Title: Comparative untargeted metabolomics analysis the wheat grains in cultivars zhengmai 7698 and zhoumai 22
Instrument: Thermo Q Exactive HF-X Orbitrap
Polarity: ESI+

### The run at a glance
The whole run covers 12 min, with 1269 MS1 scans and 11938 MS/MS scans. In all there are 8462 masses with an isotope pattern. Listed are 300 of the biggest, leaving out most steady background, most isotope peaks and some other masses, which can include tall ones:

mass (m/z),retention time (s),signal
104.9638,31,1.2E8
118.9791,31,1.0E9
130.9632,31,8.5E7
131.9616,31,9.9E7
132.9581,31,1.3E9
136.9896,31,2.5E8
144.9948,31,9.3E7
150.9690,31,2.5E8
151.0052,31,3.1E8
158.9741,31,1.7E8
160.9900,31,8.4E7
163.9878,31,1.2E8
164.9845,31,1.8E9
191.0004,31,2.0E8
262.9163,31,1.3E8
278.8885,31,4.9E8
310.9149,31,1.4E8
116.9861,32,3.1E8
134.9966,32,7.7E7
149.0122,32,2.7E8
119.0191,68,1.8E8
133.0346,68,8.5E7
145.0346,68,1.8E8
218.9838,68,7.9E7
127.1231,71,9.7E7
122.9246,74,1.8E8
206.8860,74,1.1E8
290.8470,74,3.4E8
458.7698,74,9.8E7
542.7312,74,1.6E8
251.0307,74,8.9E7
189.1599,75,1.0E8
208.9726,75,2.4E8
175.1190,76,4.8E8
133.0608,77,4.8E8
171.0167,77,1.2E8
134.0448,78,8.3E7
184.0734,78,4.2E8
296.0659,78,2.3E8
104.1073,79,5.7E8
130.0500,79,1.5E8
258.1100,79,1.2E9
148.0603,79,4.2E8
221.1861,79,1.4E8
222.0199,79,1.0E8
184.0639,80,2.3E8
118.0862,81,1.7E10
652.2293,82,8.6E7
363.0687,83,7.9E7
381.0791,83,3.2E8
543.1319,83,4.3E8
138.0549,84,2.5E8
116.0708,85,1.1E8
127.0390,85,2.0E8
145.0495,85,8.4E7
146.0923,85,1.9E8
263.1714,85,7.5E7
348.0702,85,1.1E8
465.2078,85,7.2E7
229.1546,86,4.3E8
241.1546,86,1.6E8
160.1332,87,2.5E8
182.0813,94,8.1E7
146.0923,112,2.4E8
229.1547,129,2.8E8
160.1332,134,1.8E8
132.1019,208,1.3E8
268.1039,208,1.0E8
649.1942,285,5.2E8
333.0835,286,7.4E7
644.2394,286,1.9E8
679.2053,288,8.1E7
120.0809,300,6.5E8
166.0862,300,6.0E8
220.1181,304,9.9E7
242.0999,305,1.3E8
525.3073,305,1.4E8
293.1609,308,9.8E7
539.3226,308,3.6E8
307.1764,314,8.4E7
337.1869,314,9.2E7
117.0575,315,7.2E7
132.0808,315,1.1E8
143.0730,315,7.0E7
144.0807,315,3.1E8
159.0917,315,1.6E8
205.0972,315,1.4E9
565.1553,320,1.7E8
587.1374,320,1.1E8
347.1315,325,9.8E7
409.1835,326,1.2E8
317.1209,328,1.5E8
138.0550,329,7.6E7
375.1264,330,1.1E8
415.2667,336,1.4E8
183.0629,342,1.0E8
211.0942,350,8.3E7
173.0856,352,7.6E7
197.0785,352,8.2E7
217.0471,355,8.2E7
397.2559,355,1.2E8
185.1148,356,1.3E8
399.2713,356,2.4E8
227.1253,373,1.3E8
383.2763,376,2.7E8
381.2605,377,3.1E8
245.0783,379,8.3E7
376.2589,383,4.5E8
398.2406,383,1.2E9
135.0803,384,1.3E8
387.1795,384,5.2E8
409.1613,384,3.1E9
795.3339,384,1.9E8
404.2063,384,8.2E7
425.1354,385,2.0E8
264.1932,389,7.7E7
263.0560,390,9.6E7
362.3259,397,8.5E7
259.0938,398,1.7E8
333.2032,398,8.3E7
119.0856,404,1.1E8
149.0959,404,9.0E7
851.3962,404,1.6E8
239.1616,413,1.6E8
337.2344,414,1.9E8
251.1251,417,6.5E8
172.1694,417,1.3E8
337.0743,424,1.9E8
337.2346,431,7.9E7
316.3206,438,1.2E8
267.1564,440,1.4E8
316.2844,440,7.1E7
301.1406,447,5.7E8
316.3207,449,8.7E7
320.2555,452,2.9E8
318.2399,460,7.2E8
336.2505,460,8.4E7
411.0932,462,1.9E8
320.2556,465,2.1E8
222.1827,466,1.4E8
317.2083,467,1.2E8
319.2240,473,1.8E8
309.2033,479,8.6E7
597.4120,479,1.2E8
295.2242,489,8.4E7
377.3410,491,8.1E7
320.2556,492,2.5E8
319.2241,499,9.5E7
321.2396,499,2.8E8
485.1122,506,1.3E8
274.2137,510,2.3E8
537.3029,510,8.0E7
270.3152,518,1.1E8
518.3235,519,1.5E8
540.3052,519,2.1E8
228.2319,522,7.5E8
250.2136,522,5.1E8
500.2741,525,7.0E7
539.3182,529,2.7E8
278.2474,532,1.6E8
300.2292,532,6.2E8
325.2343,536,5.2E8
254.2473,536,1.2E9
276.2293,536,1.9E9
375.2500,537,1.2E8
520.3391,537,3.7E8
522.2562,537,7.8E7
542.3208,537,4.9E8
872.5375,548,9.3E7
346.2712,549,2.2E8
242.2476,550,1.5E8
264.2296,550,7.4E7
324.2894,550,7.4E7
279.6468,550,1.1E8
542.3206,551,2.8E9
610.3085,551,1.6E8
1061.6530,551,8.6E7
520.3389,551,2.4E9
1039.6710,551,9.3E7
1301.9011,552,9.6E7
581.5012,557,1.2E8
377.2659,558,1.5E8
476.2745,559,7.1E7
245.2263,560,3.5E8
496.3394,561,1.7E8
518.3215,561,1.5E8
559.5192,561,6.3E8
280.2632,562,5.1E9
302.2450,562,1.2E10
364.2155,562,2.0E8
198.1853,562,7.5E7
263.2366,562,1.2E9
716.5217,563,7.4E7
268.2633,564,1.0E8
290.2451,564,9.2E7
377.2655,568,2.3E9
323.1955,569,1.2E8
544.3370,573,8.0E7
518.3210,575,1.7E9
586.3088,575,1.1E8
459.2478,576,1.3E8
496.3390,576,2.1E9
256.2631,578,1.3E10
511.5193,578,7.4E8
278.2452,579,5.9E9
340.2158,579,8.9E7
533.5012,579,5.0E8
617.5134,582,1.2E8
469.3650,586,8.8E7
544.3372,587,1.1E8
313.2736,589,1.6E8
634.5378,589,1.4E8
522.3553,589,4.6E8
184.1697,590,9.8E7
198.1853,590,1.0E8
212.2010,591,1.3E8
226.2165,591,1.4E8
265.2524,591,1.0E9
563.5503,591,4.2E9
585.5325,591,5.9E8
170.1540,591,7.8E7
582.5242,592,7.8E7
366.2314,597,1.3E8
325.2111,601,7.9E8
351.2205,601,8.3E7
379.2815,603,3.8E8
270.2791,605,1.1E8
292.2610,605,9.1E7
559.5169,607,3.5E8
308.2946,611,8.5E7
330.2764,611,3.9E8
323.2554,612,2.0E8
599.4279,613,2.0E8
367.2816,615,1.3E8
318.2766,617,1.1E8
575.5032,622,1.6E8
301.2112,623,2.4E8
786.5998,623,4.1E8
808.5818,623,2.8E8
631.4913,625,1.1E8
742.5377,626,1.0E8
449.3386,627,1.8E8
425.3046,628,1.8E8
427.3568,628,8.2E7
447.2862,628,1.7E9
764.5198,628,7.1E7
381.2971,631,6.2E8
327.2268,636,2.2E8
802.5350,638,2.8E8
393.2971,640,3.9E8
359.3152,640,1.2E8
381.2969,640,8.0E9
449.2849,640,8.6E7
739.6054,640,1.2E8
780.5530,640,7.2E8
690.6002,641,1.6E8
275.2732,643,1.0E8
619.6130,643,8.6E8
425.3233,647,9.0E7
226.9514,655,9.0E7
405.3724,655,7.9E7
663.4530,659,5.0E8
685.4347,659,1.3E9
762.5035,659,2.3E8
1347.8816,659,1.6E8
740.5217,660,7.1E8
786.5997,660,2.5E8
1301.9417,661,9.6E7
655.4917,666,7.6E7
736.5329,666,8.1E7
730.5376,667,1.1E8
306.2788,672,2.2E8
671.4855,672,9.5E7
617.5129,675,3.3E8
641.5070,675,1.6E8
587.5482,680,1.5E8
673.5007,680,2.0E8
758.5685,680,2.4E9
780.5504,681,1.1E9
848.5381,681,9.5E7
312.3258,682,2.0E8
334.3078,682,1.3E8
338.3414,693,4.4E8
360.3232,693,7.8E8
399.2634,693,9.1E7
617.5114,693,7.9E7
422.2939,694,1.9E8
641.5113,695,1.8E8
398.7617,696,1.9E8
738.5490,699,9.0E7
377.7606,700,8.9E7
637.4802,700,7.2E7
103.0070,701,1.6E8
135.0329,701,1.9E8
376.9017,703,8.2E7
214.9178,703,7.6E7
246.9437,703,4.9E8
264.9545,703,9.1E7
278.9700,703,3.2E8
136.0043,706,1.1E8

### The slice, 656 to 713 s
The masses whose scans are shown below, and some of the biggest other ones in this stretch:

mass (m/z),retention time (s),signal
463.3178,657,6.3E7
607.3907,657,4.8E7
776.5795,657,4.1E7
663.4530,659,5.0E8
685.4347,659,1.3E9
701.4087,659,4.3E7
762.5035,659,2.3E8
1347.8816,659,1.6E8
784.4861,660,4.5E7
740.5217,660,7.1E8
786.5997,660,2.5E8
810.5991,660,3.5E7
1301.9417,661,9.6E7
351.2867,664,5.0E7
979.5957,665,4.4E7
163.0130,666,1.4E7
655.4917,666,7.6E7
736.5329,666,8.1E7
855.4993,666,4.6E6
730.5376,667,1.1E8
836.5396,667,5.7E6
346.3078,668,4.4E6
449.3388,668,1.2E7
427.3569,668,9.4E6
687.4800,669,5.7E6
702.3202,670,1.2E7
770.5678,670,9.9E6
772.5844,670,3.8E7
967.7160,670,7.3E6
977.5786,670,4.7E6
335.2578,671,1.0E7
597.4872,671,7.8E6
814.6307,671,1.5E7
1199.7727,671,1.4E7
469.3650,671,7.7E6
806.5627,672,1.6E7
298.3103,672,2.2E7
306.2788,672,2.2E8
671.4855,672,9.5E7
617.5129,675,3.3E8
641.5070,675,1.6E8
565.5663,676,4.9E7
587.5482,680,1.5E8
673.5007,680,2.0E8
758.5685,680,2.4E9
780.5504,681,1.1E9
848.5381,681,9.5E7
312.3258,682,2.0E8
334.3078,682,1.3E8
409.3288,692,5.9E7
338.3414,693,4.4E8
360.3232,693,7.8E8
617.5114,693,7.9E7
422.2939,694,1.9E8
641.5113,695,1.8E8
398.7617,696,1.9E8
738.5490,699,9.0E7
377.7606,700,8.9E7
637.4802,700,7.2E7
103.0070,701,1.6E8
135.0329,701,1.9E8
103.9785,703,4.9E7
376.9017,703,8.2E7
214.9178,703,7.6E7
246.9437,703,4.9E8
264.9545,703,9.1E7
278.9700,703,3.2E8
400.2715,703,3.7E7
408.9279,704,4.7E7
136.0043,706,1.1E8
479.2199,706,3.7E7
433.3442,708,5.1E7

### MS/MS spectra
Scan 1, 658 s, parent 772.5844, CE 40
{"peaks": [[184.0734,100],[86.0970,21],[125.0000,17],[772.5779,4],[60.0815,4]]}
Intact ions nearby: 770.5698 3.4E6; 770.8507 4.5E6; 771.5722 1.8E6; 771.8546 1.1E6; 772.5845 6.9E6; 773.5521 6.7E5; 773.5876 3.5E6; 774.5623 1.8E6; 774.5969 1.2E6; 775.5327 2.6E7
The ion is C43H83NO8P+. Estimated probability 0.99.
Peak formulas, by exact mass: 86.0970 = C5H12N+ | 125.0000 = C2H6O4P+ | 184.0734 = C5H15NO4P+ | 772.5779 = C43H83NO8P+ precursor

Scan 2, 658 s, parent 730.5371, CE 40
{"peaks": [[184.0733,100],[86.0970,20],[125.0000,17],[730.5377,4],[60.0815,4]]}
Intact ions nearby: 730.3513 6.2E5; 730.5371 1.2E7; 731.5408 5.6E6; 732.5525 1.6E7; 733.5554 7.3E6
[M+H]+ of PC 32:2, C40H76NO8P (rule-based lipid annotation). Only the total of carbons and double bonds is known.
Peak formulas, by exact mass: 86.0970 = C5H12N+ | 125.0000 = C2H6O4P+ | 184.0733 = C5H15NO4P+ | 730.5377 = C40H77NO8P+ precursor

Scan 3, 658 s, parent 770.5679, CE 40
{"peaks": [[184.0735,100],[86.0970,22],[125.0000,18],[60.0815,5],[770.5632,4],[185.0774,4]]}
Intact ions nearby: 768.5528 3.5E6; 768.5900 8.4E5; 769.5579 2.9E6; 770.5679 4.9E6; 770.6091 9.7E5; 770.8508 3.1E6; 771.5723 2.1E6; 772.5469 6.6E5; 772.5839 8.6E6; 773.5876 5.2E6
The ion is C43H81NO8P+. Estimated probability 1.00. Likely class: Glycerophospholipids.
Peak formulas, by exact mass: 60.0815 = C3H10N+ | 86.0970 = C5H12N+ | 125.0000 = C2H6O4P+ | 184.0735 = C5H15NO4P+ | 770.5632 = C43H81NO8P+ precursor

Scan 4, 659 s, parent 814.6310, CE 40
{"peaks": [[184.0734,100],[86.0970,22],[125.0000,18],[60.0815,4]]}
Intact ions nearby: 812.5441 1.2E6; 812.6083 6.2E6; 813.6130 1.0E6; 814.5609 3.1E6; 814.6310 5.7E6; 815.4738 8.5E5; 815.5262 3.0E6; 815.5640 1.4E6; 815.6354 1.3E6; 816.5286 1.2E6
Level 3: PC 38:2 | C46H88NO8P | [M+H]+.
Peak formulas, by exact mass: 86.0970 = C5H12N+ | 125.0000 = C2H6O4P+ | 184.0734 = C5H15NO4P+

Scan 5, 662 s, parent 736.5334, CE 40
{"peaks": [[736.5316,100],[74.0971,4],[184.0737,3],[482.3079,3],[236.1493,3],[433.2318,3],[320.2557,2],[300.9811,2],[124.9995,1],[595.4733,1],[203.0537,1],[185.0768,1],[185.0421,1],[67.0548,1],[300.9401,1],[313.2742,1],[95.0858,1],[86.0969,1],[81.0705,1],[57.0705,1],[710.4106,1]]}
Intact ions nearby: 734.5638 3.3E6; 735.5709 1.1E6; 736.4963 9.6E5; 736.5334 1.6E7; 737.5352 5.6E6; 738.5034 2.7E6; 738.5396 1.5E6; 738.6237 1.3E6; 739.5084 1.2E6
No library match. Formula: undetermined. Fragments with one fitting formula: 95.0858 C7H11+, 86.0969 C5H12N+, 81.0705 C6H9+, 74.0971 C4H12N+, 67.0548 C5H7+, 57.0705 C4H9+.

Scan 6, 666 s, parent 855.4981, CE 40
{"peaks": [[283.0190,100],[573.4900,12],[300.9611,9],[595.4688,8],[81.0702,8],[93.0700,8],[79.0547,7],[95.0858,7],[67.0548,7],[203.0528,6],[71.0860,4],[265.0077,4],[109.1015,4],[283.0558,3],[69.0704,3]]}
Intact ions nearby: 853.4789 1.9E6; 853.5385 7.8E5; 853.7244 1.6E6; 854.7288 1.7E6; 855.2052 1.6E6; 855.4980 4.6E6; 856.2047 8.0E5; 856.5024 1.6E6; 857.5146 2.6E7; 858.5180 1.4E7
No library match. Formula: undetermined. Fragments with one fitting formula: 95.0858 C7H11+, 93.0700 C7H9+, 81.0702 C6H9+, 79.0547 C6H7+, 67.0548 C5H7+.

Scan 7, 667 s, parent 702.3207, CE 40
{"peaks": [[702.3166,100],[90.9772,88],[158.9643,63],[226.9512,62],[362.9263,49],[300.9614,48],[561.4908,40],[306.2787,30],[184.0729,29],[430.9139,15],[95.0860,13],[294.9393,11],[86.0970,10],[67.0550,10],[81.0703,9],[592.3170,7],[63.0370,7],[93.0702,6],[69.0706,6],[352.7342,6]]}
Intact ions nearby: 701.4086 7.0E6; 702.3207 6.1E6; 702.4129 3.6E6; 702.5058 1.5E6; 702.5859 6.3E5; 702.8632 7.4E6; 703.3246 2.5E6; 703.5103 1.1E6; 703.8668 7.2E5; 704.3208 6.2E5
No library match. Formula: undetermined. Fragments with one fitting formula: 95.0860 C7H11+, 93.0702 C7H9+, 86.0970 C5H12N+, 81.0703 C6H9+, 69.0706 C5H9+, 67.0550 C5H7+. The spectrum may be mixed.

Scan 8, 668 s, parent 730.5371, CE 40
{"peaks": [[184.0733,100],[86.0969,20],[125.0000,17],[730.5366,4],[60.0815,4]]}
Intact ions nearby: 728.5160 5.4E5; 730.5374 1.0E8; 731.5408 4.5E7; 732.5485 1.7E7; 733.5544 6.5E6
Lipid: PC 32:2 (C40H76NO8P, [M+H]+). Sum composition; the individual chains are not resolved.
Peak formulas, by exact mass: 86.0969 = C5H12N+ | 125.0000 = C2H6O4P+ | 184.0733 = C5H15NO4P+ | 730.5366 = C40H77NO8P+ precursor

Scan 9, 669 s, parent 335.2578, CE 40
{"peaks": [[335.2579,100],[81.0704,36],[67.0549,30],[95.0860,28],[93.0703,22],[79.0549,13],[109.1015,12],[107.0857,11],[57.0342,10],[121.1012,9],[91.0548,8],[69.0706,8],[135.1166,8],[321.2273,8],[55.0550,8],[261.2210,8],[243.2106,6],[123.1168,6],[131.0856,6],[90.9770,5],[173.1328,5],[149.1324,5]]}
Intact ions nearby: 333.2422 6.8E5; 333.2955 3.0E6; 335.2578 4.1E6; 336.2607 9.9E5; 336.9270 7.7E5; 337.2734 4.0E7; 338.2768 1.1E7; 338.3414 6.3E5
The ion is C21H35O3+. Possibly formed in the source. Estimated probability 1.00.
Peak formulas, by exact mass: 55.0550 = C4H7+ | 57.0342 = C3H5O+ | 67.0549 = C5H7+ | 69.0706 = C5H9+ | 79.0549 = C6H7+ | 81.0704 = C6H9+ | 91.0548 = C7H7+ | 93.0703 = C7H9+ | 95.0860 = C7H11+ | 107.0857 = C8H11+ | 109.1015 = C8H13+ | 121.1012 = C9H13+ | 123.1168 = C9H15+ | 131.0856 = C10H11+ | 135.1166 = C10H15+ | 149.1324 = C11H17+ | 173.1328 = C13H17+ | 243.2106 = C18H27+ (C3H8O3 lost) | 261.2210 = C18H29O+ (C3H6O2 lost) | 335.2579 = C21H35O3+ precursor

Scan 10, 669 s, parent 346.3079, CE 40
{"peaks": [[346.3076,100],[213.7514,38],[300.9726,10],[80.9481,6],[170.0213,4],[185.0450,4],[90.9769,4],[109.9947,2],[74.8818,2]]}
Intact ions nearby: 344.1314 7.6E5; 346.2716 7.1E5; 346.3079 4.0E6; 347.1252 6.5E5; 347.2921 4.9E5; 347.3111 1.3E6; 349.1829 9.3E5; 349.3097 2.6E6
The ion is C21H41NNaO+. This ion alone may not settle the call.

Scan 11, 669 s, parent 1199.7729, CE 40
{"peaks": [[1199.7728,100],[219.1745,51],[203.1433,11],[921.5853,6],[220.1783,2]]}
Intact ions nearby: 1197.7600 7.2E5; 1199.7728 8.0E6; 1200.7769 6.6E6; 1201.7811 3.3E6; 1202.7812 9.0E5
C73H108O12, seen as [M+Na]+; assigned to Antioxidant 1010, CC(C)(C)c1cc(CCC(=O)OCC(COC(=O)CCc2cc(C(C)(C)C)c(O)c(C(C)(C)C)c2)(COC(=O)CCc2cc(C(C)(C)C)c(O)c(C(C)(C)C)c2)COC(=O)CCc2cc(C(C)(C)C)c(O)c(C(C)(C)C)c2)cc(C(C)(C)C)c1O. Estimated probability 0.95.
Structure candidates for C73H108O12 [M+Na]+, most likely first: Antioxidant 1010, CC(C)(C)c1cc(CCC(=O)OCC(COC(=O)CCc2cc(C(C)(C)C)c(O)c(C(C)(C)C)c2)(COC(=O)CCc2cc(C(C)(C)C)c(O)c(C(C)(C)C)c2)COC(=O)CCc2cc(C(C)(C)C)c(O)c(C(C)(C)C)c2)cc(C(C)(C)C)c1O 0.95 | not listed 0.05
Peak formulas, by exact mass: 203.1433 = C14H19O+ | 219.1745 = C15H23O+ | 1199.7728 = C73H108NaO12+ precursor

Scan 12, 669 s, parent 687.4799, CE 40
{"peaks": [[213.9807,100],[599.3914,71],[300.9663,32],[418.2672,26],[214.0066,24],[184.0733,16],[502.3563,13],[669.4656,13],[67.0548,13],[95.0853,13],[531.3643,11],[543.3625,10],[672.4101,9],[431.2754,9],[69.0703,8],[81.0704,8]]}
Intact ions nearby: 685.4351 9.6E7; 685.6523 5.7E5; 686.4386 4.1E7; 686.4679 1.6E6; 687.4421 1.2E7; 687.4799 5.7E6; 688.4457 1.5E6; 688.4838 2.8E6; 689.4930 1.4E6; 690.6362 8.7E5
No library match. Formula: undetermined. Fragments with one fitting formula: 95.0853 C7H11+, 81.0704 C6H9+, 69.0703 C5H9+, 67.0548 C5H7+. The spectrum may be mixed.

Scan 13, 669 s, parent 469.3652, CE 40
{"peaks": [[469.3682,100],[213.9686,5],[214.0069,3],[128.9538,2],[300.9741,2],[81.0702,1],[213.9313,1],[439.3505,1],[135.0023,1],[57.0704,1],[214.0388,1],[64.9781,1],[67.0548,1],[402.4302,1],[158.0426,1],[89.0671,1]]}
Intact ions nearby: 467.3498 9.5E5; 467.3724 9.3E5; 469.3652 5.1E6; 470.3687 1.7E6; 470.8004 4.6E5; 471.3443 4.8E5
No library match. Formula: undetermined. Fragments with one fitting formula: 81.0702 C6H9+, 67.0548 C5H7+, 57.0704 C4H9+.

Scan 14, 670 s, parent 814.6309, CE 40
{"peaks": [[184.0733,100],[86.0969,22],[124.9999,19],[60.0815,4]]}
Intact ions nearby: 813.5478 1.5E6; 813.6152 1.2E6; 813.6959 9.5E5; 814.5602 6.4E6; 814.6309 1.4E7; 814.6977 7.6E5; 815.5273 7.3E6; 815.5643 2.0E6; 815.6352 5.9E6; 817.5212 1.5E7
Lipid: PC 38:2 (C46H88NO8P, [M+H]+). Only the total of carbons and double bonds is known.
Peak formulas, by exact mass: 60.0815 = C3H10N+ | 86.0969 = C5H12N+ | 124.9999 = C2H6O4P+ | 184.0733 = C5H15NO4P+

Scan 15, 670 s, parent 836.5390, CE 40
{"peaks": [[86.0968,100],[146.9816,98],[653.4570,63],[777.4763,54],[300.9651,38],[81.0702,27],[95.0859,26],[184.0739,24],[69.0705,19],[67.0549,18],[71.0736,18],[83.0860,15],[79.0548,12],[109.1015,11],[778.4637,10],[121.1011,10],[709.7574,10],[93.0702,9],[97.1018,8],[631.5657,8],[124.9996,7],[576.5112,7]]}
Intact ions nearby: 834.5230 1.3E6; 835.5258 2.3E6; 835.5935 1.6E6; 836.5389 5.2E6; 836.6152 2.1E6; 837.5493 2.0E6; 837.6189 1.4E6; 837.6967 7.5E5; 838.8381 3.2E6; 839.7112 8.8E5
A weak lead: PC 36:4;O2, C44H80NO10P, [M+Na]+. This scan alone may not settle the call. Estimated probability 0.69.
Peak formulas, by exact mass: 67.0549 = C5H7+ | 69.0705 = C5H9+ | 79.0548 = C6H7+ | 81.0702 = C6H9+ | 83.0860 = C6H11+ | 86.0968 = C5H12N+ | 93.0702 = C7H9+ | 95.0859 = C7H11+ | 97.1018 = C7H13+ | 109.1015 = C8H13+ | 121.1011 = C9H13+ | 146.9816 = C2H5NaO4P+ | 778.4637 = C40H70NNaO10P+ (C4H10 lost)

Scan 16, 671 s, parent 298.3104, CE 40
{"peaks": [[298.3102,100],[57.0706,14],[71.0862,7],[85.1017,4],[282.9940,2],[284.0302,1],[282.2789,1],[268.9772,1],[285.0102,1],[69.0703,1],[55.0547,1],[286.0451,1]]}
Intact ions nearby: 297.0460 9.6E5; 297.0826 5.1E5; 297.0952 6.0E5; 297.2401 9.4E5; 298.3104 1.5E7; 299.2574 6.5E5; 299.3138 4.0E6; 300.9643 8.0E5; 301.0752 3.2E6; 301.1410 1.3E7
The ion is C19H40NO+. Estimated probability 1.00.
Peak formulas, by exact mass: 57.0706 = C4H9+ | 69.0703 = C5H9+ | 71.0862 = C5H11+ | 85.1017 = C6H13+ | 282.2789 = C18H36NO+ (CH4 lost) | 298.3102 = C19H40NO+ precursor

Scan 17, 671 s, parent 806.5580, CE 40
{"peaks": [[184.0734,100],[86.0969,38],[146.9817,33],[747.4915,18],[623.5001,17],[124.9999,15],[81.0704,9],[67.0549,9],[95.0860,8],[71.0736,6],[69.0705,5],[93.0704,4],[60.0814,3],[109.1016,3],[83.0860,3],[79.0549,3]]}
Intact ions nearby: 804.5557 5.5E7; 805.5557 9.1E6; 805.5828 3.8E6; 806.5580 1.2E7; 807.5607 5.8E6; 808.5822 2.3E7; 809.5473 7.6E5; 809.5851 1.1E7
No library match. Formula: undetermined. Fragments with one fitting formula: 95.0860 C7H11+, 86.0969 C5H12N+, 81.0704 C6H9+, 69.0705 C5H9+, 67.0549 C5H7+.

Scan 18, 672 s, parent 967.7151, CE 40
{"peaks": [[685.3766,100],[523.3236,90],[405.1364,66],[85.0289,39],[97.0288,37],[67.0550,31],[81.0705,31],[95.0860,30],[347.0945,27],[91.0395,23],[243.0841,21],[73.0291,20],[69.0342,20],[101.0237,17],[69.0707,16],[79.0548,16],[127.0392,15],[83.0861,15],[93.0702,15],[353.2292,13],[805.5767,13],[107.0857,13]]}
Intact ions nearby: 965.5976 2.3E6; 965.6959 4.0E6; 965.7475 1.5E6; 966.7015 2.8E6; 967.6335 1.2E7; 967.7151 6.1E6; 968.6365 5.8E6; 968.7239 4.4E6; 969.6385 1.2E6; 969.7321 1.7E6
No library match. Formula: undetermined. Fragments with one fitting formula: 107.0857 C8H11+, 101.0237 C4H5O3+, 97.0288 C5H5O2+, 95.0860 C7H11+, 93.0702 C7H9+, 91.0395 C3H7O3+, 85.0289 C4H5O2+, 83.0861 C6H11+, 81.0705 C6H9+, 79.0548 C6H7+, 73.0291 C3H5O2+, 69.0707 C5H9+, 69.0342 C4H5O+, 67.0550 C5H7+. The spectrum may be mixed.

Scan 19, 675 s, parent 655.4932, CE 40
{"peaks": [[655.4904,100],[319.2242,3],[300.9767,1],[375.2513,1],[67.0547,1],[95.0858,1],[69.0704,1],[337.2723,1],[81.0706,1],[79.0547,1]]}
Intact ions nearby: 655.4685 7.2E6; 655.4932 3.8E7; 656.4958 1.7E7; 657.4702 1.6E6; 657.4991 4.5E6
Likely formula C39H68O6 ([M+Na]+, ion C39H68NaO6+). Estimated probability 0.83.
Peak formulas, by exact mass: 67.0547 = C5H7+ | 69.0704 = C5H9+ | 79.0547 = C6H7+ | 81.0706 = C6H9+ | 95.0858 = C7H11+ | 319.2242 = C18H32NaO3+ | 337.2723 = C19H38NaO3+ | 375.2513 = C21H36NaO4+ | 655.4904 = C39H68NaO6+ precursor

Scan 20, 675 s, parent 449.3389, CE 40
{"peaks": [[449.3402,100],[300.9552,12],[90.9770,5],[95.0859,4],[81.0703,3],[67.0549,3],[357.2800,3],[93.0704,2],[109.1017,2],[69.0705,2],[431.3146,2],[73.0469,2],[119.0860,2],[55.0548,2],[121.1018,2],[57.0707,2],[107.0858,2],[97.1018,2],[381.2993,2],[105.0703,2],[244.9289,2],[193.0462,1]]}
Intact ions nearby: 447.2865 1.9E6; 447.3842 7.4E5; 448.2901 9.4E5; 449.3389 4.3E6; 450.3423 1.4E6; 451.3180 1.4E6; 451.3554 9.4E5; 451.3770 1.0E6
Likely formula C29H46O2 ([M+Na]+, ion C29H46NaO2+). This ion alone may not settle the call. Estimated probability 0.90.
Peak formulas, by exact mass: 55.0548 = C4H7+ | 57.0707 = C4H9+ | 67.0549 = C5H7+ | 69.0705 = C5H9+ | 81.0703 = C6H9+ | 93.0704 = C7H9+ | 95.0859 = C7H11+ | 97.1018 = C7H13+ | 105.0703 = C8H9+ | 107.0858 = C8H11+ | 109.1017 = C8H13+ | 119.0860 = C9H11+ | 121.1018 = C9H13+ | 357.2800 = C24H37O2+ (C5H9Na lost) | 449.3402 = C29H46NaO2+ precursor

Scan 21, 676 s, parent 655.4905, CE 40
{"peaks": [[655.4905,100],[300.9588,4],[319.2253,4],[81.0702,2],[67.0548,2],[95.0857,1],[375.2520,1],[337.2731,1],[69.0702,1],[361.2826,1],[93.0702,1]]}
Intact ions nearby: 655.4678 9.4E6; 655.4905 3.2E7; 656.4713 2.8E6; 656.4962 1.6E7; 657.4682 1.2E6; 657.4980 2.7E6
Best ion formula, uncertain: C39H68NaO6+. Estimated probability 0.89.
Peak formulas, by exact mass: 67.0548 = C5H7+ | 69.0702 = C5H9+ | 81.0702 = C6H9+ | 93.0702 = C7H9+ | 95.0857 = C7H11+ | 319.2253 = C18H32NaO3+ | 655.4905 = C39H68NaO6+ precursor

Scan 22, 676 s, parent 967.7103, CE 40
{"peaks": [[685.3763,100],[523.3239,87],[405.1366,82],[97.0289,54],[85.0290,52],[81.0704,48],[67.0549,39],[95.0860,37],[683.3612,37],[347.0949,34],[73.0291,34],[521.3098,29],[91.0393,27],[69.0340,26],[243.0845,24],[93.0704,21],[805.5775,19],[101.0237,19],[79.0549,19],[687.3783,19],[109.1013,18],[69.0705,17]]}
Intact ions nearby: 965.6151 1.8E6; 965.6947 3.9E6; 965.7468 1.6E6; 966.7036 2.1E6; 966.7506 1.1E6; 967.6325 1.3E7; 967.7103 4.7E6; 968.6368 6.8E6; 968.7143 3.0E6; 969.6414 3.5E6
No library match. Formula: undetermined. Fragments with one fitting formula: 109.1013 C8H13+, 101.0237 C4H5O3+, 97.0289 C5H5O2+, 95.0860 C7H11+, 93.0704 C7H9+, 91.0393 C3H7O3+, 85.0290 C4H5O2+, 81.0704 C6H9+, 79.0549 C6H7+, 73.0291 C3H5O2+, 69.0705 C5H9+, 69.0340 C4H5O+, 67.0549 C5H7+. The spectrum may be mixed.

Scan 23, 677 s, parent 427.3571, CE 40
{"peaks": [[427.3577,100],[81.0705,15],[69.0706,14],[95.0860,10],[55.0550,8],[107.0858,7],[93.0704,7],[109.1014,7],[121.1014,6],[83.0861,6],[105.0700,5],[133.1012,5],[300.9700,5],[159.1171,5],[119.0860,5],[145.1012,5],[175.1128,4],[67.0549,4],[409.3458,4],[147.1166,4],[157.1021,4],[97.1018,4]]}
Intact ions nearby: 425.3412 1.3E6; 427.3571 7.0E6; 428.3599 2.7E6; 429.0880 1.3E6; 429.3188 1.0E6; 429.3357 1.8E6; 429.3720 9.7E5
The ion is C29H47O2+. Estimated probability 1.00.
Peak formulas, by exact mass: 55.0550 = C4H7+ | 67.0549 = C5H7+ | 69.0706 = C5H9+ | 81.0705 = C6H9+ | 83.0861 = C6H11+ | 93.0704 = C7H9+ | 95.0860 = C7H11+ | 97.1018 = C7H13+ | 105.0700 = C8H9+ | 107.0858 = C8H11+ | 109.1014 = C8H13+ | 119.0860 = C9H11+ | 121.1014 = C9H13+ | 133.1012 = C10H13+ | 145.1012 = C11H13+ | 147.1166 = C11H15+ | 157.1021 = C12H13+ | 159.1171 = C12H15+ | 175.1128 = C12H15O+ | 409.3458 = C29H45O+ (H2O lost) | 427.3577 = C29H47O2+ precursor

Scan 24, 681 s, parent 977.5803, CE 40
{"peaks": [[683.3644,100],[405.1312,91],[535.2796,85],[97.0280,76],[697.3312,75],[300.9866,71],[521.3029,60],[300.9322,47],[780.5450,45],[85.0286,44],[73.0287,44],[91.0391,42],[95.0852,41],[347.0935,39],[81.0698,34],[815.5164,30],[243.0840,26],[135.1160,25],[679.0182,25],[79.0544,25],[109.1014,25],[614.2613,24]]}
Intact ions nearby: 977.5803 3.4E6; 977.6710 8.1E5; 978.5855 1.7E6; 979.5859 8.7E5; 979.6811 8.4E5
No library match. Formula: undetermined. Fragments with one fitting formula: 109.1014 C8H13+, 95.0852 C7H11+, 91.0391 C3H7O3+, 85.0286 C4H5O2+, 81.0698 C6H9+, 79.0544 C6H7+, 73.0287 C3H5O2+.

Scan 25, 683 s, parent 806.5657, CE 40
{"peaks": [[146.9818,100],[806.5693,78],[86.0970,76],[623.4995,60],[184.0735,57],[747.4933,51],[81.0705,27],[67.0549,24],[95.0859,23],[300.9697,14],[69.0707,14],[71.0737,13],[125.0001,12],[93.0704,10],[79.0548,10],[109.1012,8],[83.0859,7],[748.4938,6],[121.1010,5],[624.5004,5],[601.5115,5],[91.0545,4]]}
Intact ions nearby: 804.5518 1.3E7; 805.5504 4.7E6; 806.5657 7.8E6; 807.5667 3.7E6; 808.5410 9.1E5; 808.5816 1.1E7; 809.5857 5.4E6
Likely formula C44H82NO8P ([M+Na]+, ion C44H82NNaO8P+). Estimated probability 0.82.
Peak formulas, by exact mass: 67.0549 = C5H7+ | 69.0707 = C5H9+ | 79.0548 = C6H7+ | 81.0705 = C6H9+ | 83.0859 = C6H11+ | 86.0970 = C5H12N+ | 91.0545 = C7H7+ | 93.0704 = C7H9+ | 95.0859 = C7H11+ | 109.1012 = C8H13+ | 121.1010 = C9H13+ | 146.9818 = C2H5NaO4P+ | 747.4933 = C41H73NaO8P+ (C3H9N lost) | 806.5693 = C44H82NNaO8P+ precursor

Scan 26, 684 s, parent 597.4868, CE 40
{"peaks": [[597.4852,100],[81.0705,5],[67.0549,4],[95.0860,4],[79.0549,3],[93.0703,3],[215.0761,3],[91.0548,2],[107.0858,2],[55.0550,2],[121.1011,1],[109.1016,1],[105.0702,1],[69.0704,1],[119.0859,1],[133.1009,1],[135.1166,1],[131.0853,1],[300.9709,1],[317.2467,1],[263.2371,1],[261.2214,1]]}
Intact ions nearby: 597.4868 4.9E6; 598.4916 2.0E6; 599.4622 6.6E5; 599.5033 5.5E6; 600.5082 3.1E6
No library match. Formula: undetermined. Fragments with one fitting formula: 135.1166 C10H15+, 133.1009 C10H13+, 131.0853 C10H11+, 121.1011 C9H13+, 119.0859 C9H11+, 109.1016 C8H13+, 107.0858 C8H11+, 105.0702 C8H9+, 95.0860 C7H11+, 93.0703 C7H9+, 91.0548 C7H7+, 81.0705 C6H9+, 79.0549 C6H7+, 69.0704 C5H9+, 67.0549 C5H7+, 55.0550 C4H7+.

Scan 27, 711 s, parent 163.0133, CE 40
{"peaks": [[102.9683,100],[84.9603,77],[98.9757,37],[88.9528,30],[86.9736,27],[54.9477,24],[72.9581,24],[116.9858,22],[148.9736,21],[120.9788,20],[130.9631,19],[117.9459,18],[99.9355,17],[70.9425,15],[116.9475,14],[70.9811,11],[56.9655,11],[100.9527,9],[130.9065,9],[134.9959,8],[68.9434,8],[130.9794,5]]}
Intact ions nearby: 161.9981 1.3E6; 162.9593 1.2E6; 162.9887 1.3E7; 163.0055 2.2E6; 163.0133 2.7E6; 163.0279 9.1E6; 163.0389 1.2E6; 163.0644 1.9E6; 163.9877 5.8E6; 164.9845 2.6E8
Reads as inorganic or metal-containing ion. Estimated probability 0.80. The spectrum may be mixed.

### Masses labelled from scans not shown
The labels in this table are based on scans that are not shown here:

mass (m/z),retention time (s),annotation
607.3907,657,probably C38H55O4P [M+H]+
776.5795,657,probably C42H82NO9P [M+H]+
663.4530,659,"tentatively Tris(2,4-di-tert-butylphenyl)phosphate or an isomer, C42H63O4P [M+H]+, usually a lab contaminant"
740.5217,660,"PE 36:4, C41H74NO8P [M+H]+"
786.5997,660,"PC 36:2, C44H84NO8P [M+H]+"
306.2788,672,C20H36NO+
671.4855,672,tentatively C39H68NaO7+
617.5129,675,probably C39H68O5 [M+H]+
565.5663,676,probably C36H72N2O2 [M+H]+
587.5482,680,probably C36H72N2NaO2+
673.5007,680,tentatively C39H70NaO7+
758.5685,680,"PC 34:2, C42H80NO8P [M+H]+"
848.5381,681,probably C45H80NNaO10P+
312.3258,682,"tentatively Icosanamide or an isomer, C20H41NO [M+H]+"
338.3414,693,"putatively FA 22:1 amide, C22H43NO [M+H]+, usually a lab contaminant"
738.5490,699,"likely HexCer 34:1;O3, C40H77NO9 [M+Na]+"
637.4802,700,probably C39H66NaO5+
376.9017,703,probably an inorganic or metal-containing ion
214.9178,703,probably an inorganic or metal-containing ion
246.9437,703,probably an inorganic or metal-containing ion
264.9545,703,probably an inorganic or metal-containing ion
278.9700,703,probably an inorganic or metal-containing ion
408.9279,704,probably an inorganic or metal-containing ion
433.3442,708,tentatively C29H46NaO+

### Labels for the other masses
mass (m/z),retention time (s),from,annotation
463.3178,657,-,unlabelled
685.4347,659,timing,"probably [M+Na]+ of the molecule that gives 663.4530 (tentatively Tris(2,4-di-tert-butylphenyl)phosphate or an isomer), usually a lab contaminant"
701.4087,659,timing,"probably [M+K]+ of the molecule that gives 663.4530 (tentatively Tris(2,4-di-tert-butylphenyl)phosphate or an isomer), usually a lab contaminant"
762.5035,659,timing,probably [M+Na]+ of the molecule that gives 740.5217 (PE 36:4)
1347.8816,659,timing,"probably [2M+Na]+ of the molecule that gives 663.4530 (tentatively Tris(2,4-di-tert-butylphenyl)phosphate or an isomer), usually a lab contaminant"
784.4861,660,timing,probably [M+2Na-H]+ of the molecule that gives 740.5217 (PE 36:4)
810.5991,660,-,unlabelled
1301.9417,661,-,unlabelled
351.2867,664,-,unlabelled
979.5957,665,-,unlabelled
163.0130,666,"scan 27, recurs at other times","probably an inorganic or metal-containing ion (perhaps background, or a peak's tail)"
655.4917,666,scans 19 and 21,probably C39H68O6 [M+Na]+
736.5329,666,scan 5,unlabelled
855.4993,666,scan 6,unlabelled
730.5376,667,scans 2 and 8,"PC 32:2, C40H76NO8P [M+H]+"
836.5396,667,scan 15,"tentatively PC 36:4;O2, C44H80NO10P [M+Na]+"
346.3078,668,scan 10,probably C21H41NNaO+
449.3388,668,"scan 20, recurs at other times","probably C29H46O2 [M+Na]+ (perhaps background, or a peak's tail)"
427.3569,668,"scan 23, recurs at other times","C29H47O2+ (perhaps background, or a peak's tail)"
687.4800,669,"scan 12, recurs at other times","unlabelled (perhaps background, or a peak's tail)"
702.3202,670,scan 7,unlabelled
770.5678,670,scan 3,C43H81NO8P+
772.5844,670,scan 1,C43H83NO8P+
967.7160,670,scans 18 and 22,unlabelled
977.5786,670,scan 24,unlabelled
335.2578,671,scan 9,C21H35O3+
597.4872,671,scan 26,unlabelled
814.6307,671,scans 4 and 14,"PC 38:2, C46H88NO8P [M+H]+"
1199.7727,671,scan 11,"Antioxidant 1010, C73H108O12 [M+Na]+, usually a lab contaminant"
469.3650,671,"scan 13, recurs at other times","unlabelled (perhaps background, or a peak's tail)"
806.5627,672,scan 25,probably C44H82NO8P [M+Na]+
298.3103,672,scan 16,C19H40NO+
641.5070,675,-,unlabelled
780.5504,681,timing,probably [M+Na]+ of the molecule that gives 758.5685 (PC 34:2)
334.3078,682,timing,probably [M+Na]+ of the molecule that gives 312.3258 (tentatively Icosanamide or an isomer)
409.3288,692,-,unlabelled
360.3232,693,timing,"probably [M+Na]+ of the molecule that gives 338.3414 (putatively FA 22:1 amide), usually a lab contaminant"
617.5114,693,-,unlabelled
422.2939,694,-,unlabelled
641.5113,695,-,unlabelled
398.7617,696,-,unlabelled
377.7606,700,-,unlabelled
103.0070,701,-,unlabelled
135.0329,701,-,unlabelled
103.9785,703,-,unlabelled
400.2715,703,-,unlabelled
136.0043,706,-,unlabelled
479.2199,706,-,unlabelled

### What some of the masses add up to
- At 659 s, 4 masses probably come from one molecule, tentatively Tris(2,4-di-tert-butylphenyl)phosphate or an isomer (C42H63O4P), usually a lab contaminant: 663.4530 [M+H]+, 685.4347 [M+Na]+, 701.4087 [M+K]+ and 1347.8816 [2M+Na]+.
- At 660 s, 3 masses probably come from one molecule, PE 36:4 (C41H74NO8P): 740.5217 [M+H]+, 762.5035 [M+Na]+ and 784.4861 [M+2Na-H]+.
- At 680 s, 2 masses probably come from one molecule, PC 34:2 (C42H80NO8P): 758.5685 [M+H]+ and 780.5504 [M+Na]+.
- At 682 s, 2 masses probably come from one molecule, tentatively Icosanamide or an isomer (C20H41NO): 312.3258 [M+H]+ and 334.3078 [M+Na]+.
- At 693 s, 2 masses probably come from one molecule, putatively FA 22:1 amide (C22H43NO), usually a lab contaminant: 338.3414 [M+H]+ and 360.3232 [M+Na]+.